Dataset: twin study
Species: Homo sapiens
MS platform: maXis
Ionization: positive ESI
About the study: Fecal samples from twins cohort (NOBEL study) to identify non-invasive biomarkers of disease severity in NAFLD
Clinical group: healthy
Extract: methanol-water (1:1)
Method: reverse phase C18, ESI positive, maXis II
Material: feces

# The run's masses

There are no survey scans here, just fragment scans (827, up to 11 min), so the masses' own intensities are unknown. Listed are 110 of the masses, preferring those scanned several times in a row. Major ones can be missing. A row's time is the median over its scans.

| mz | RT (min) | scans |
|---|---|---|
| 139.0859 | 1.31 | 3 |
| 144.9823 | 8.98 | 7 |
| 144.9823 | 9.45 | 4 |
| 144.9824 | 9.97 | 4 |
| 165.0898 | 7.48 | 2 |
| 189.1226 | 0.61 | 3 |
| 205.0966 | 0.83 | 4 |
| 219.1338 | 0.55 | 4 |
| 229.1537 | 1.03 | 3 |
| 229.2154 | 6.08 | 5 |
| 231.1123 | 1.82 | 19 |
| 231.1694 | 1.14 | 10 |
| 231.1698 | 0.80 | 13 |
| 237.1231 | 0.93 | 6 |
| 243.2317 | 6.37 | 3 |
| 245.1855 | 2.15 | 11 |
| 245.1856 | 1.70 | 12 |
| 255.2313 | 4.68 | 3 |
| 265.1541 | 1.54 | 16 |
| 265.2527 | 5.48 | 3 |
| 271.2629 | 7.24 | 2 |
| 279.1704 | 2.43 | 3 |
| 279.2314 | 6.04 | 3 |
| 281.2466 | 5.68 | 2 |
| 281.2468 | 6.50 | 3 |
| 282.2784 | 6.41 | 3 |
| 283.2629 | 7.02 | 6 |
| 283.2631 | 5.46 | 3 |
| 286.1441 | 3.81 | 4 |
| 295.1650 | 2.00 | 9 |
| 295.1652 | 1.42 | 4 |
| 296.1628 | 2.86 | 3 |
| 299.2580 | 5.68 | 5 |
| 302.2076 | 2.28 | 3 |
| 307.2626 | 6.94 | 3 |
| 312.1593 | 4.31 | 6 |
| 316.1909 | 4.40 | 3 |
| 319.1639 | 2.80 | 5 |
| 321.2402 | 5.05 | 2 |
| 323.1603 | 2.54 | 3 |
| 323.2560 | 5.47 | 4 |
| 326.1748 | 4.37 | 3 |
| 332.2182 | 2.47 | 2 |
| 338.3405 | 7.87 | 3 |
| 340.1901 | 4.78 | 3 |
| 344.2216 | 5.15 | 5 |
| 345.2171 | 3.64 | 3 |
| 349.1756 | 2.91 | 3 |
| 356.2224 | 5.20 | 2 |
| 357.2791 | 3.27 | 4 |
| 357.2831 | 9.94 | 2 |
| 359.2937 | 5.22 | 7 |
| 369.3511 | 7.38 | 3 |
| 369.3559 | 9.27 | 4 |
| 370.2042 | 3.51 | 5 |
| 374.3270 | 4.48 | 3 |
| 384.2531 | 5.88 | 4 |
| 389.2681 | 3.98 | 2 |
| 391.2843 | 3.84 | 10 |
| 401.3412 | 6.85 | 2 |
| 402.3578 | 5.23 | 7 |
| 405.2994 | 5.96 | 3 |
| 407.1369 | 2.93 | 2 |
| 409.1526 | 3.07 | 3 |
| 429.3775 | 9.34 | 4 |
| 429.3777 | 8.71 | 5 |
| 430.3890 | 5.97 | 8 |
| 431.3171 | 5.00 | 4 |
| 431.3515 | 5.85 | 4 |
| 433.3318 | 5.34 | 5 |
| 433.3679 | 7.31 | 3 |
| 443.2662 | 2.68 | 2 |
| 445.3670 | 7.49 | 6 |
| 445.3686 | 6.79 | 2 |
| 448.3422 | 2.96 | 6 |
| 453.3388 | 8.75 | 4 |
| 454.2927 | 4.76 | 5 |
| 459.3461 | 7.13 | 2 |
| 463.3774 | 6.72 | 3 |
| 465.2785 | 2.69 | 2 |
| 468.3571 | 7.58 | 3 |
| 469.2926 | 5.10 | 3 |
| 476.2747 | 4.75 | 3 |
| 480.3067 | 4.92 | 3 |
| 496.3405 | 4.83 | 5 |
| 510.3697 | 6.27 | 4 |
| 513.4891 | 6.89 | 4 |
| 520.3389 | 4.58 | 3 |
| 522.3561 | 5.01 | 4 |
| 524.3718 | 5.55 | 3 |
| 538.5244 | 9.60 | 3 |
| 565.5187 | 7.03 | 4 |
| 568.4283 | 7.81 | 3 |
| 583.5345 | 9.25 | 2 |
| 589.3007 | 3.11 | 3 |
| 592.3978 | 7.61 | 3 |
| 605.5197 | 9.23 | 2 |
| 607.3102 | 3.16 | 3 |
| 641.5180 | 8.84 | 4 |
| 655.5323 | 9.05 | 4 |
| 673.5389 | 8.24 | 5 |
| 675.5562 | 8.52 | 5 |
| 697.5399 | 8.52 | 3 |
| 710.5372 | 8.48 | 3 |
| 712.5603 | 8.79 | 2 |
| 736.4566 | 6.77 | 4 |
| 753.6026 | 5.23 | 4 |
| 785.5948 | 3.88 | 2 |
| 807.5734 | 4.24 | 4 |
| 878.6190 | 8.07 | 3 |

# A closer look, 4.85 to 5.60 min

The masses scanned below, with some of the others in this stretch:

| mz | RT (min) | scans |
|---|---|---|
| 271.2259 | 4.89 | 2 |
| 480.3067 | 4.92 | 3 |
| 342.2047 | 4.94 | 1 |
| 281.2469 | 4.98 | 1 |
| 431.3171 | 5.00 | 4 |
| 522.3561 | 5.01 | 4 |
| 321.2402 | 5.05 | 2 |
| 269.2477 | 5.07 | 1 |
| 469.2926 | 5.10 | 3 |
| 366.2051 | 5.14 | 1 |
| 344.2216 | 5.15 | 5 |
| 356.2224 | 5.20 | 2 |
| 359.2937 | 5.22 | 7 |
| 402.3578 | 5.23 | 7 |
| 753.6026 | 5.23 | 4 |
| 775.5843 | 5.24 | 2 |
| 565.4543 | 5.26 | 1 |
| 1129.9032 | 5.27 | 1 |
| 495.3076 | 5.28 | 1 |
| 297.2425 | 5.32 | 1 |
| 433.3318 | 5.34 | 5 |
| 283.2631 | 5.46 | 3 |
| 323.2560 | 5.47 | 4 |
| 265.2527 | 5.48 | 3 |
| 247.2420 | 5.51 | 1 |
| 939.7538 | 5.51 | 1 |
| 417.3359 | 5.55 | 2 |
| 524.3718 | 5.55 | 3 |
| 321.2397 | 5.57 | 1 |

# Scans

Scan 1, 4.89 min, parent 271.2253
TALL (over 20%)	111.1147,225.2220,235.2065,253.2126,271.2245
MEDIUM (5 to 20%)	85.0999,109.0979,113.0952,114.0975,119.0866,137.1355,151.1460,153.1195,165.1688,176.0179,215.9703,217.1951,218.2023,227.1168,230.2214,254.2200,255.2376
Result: Precursor loses H2O to 253.2126. Tentative composition C16H31O3+. A better scan would help confirm this.

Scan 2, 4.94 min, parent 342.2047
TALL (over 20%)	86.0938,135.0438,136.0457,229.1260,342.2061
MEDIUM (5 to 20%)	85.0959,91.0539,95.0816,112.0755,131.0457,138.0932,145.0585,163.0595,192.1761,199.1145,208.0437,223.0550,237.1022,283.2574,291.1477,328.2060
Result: Tentative composition C21H28NO3+. Much of the strong signal is not assigned to this ion.

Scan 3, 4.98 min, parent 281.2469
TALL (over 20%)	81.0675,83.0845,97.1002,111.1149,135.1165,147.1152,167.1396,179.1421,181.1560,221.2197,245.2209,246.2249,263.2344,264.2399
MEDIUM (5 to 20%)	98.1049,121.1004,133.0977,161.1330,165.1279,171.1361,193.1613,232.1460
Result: Precursor loses H2O to 263.2344. Peaks explained: 263.2344 C18H31O+, 179.1421 C12H19O+. Composition C18H33O2+; not identified further. Much of the strong signal is not assigned to this ion.

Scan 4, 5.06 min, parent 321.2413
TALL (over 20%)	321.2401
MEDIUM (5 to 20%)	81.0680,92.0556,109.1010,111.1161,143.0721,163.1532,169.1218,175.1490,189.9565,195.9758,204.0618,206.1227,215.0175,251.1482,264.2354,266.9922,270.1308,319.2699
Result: Tentative composition C20H33O3+. A better scan would help confirm this.

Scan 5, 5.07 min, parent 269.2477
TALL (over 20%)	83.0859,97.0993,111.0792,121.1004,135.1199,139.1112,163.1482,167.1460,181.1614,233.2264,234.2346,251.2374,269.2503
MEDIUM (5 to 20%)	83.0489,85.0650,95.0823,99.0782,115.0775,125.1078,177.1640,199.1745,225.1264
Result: Precursor loses 2 H2O to 233.2264. Composition C17H33O2+; not identified further.

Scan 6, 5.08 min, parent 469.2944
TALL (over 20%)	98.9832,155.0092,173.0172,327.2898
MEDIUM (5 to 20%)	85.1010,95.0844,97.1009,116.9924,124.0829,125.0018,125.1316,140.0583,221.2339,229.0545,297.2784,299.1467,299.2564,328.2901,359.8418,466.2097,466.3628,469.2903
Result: A weak lead: LPG O-16:1, C22H45O8P, [M+H]+. A better scan would help confirm this.

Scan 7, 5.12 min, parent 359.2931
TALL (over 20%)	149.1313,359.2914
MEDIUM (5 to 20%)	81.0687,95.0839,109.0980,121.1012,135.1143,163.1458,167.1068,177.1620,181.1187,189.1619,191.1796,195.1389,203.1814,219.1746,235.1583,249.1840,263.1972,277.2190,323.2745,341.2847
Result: Composition C24H39O2+; not identified further. A better scan would help confirm this.

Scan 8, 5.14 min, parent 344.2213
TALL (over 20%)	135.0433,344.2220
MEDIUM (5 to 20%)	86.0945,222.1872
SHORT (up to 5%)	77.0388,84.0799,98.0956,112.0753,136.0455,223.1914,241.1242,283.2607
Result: Fragment formulas: 135.0433 C8H7O2+, 112.0753 C6H10NO+, 98.0956 C6H12N+, 84.0799 C5H10N+, 77.0388 C6H5+. Tentatively Piperolein B, O=C(CCCCCCC=Cc1ccc2c(c1)OCO2)N1CCCCC1 (C21H29NO3, [M+H]+). Likely class: Benzodioxoles.
Possible structures for C21H29NO3 [M+H]+ (probability): Piperolein B, O=C(CCCCCCC=Cc1ccc2c(c1)OCO2)N1CCCCC1: 0.55; something else: 0.45

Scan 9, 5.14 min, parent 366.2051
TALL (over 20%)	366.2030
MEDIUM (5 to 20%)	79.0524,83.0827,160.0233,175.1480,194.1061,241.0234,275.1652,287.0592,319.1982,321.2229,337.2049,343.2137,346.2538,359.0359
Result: Elutes with scan 8, and the two masses fit one molecule, C21H29NO3, as [M+H]+ there and [M+Na]+ here. That would make the ion C21H29NNaO3+.

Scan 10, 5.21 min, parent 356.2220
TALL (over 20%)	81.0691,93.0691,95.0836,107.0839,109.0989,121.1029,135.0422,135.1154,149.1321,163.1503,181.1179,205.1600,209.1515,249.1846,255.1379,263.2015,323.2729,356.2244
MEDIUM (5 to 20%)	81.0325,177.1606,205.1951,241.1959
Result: Tentative composition C22H30NO3+.

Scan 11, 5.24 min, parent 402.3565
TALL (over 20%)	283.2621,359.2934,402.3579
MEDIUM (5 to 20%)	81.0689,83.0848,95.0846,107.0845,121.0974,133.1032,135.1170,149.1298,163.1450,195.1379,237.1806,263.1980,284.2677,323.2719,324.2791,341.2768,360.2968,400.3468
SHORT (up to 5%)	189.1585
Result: [M]+ of C23H48NO4; a weak lead is 2-hexadecanoyloxyethyl-bis(2-hydroxyethyl)-methylazanium, CCCCCCCCCCCCCCCC(=O)OCC[N+](C)(CCO)CCO or something close to it. A better scan would help confirm this.

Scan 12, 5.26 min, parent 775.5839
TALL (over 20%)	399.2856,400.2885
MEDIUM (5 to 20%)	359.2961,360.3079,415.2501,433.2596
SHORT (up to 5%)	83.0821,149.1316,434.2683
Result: Tentative composition C48H80NaO6+. A better scan would help confirm this.

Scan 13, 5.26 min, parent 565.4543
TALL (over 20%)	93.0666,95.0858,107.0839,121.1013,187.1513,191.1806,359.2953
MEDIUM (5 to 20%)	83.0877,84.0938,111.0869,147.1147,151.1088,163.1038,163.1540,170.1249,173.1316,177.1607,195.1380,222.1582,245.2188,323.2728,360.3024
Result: Low-mass fragments fit 173.1316 C13H17+, 163.1540 C6H19N4O+, 121.1013 C9H13+, 95.0858 C7H11+. No confident formula. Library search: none.

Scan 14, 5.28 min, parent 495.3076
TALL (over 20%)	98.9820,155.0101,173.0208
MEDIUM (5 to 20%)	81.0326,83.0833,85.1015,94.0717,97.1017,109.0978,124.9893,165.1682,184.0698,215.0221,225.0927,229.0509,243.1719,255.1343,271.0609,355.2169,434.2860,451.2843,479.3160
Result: Tentative composition C24H48O8P+. Likely class: Glycerophospholipids.

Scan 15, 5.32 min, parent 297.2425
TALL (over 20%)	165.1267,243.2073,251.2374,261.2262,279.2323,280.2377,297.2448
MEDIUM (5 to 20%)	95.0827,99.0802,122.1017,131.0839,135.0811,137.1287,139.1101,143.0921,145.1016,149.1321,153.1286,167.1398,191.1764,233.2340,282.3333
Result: Tentative composition C18H33O3+. A better scan would help confirm this.

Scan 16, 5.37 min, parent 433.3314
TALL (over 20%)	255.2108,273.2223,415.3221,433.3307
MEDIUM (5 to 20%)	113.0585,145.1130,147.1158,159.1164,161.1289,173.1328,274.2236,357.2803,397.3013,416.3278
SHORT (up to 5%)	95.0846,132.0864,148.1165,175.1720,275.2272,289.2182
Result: Composition C27H45O4+; not identified further. A better scan would help confirm this.

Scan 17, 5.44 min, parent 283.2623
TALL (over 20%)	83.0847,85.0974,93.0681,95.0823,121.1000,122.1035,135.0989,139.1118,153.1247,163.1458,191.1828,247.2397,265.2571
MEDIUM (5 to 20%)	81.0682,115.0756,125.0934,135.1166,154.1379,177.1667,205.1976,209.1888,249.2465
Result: Precursor loses 2 H2O to 247.2397. Assigned ions: 247.2397 C18H31+, 139.1118 C9H15O+, 121.1000 C9H13+, 83.0847 C6H11+. Composition C18H35O2+; not identified further. Much of the strong signal is not assigned to this ion.

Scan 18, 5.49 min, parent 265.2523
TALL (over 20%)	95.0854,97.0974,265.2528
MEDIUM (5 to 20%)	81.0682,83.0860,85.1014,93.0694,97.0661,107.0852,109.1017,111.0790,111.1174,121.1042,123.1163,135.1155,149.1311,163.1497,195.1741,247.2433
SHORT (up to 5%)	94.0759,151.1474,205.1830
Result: Peaks explained: 107.0852 C8H11+, 95.0854 C7H11+. Composition C18H33O+; not identified further.

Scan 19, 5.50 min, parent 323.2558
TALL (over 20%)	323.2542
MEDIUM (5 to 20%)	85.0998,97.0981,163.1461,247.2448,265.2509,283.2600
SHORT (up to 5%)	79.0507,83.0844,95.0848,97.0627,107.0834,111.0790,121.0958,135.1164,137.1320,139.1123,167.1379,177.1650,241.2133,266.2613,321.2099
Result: Fragments: 283.2600 C18H35O2+, 265.2509 C18H33O+. Tentative composition C18H36NaO3+.

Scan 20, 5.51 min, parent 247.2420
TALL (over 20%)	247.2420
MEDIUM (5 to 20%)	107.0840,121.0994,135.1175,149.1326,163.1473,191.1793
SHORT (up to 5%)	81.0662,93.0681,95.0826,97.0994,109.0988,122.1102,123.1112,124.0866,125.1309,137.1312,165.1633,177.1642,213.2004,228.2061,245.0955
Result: Precursor loses C4H8 to 191.1793. Tentative composition C18H31+. A better scan would help confirm this.

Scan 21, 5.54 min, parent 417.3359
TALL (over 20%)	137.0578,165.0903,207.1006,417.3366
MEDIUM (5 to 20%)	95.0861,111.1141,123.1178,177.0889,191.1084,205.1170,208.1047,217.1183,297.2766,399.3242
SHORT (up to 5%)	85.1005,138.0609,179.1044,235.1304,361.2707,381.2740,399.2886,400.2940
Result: Composition C27H45O3+; not identified further. A better scan would help confirm this.

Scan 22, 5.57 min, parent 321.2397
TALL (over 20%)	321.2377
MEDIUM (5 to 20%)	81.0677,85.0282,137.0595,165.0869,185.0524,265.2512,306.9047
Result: Tentative composition C18H34NaO3+.

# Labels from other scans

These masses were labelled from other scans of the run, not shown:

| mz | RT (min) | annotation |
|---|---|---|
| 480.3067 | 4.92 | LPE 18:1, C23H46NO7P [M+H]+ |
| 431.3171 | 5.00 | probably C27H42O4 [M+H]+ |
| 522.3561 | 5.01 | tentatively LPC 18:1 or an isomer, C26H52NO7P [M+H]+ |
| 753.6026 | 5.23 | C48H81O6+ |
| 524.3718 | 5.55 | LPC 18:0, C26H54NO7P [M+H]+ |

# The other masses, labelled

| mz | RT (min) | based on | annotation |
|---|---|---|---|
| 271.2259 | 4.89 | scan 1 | tentatively C16H31O3+ |
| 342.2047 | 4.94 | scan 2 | tentatively C21H28NO3+ (the spectrum may be mixed) |
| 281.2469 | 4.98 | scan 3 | probably C18H33O2+ (the spectrum may be mixed) |
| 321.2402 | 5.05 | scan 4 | tentatively C20H33O3+ |
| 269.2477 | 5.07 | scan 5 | probably C17H33O2+ |
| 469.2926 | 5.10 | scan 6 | tentatively LPG O-16:1, C22H45O8P [M+H]+ |
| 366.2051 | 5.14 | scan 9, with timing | probably [M+Na]+ of the molecule that gives 344.2216 (tentatively Piperolein B) |
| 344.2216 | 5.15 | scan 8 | tentatively Piperolein B, C21H29NO3 [M+H]+ |
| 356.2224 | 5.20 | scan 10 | tentatively C22H30NO3+ |
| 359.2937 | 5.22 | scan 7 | probably C24H39O2+ |
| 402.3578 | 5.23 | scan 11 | tentatively 2-hexadecanoyloxyethyl-bis(2-hydroxyethyl)-methylazanium or an isomer, C23H48NO4 [M]+, usually a lab contaminant |
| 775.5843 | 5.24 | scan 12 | tentatively C48H80NaO6+ |
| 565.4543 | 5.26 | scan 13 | not assigned |
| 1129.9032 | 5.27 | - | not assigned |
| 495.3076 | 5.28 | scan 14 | tentatively C24H48O8P+ |
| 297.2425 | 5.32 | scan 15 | tentatively C18H33O3+ |
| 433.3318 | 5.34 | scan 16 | probably C27H45O4+ |
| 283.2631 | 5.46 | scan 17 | probably C18H35O2+ (the spectrum may be mixed) |
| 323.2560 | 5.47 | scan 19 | tentatively C18H36NaO3+ |
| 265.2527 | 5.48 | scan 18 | probably C18H33O+ |
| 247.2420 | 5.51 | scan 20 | tentatively C18H31+ |
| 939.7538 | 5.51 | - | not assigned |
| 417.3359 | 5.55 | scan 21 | probably C27H45O3+ |
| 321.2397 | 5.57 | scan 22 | tentatively C18H34NaO3+ |

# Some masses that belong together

- At 5.15 min, 2 masses probably come from one molecule, tentatively Piperolein B (C21H29NO3): 344.2216 [M+H]+ and 366.2051 [M+Na]+.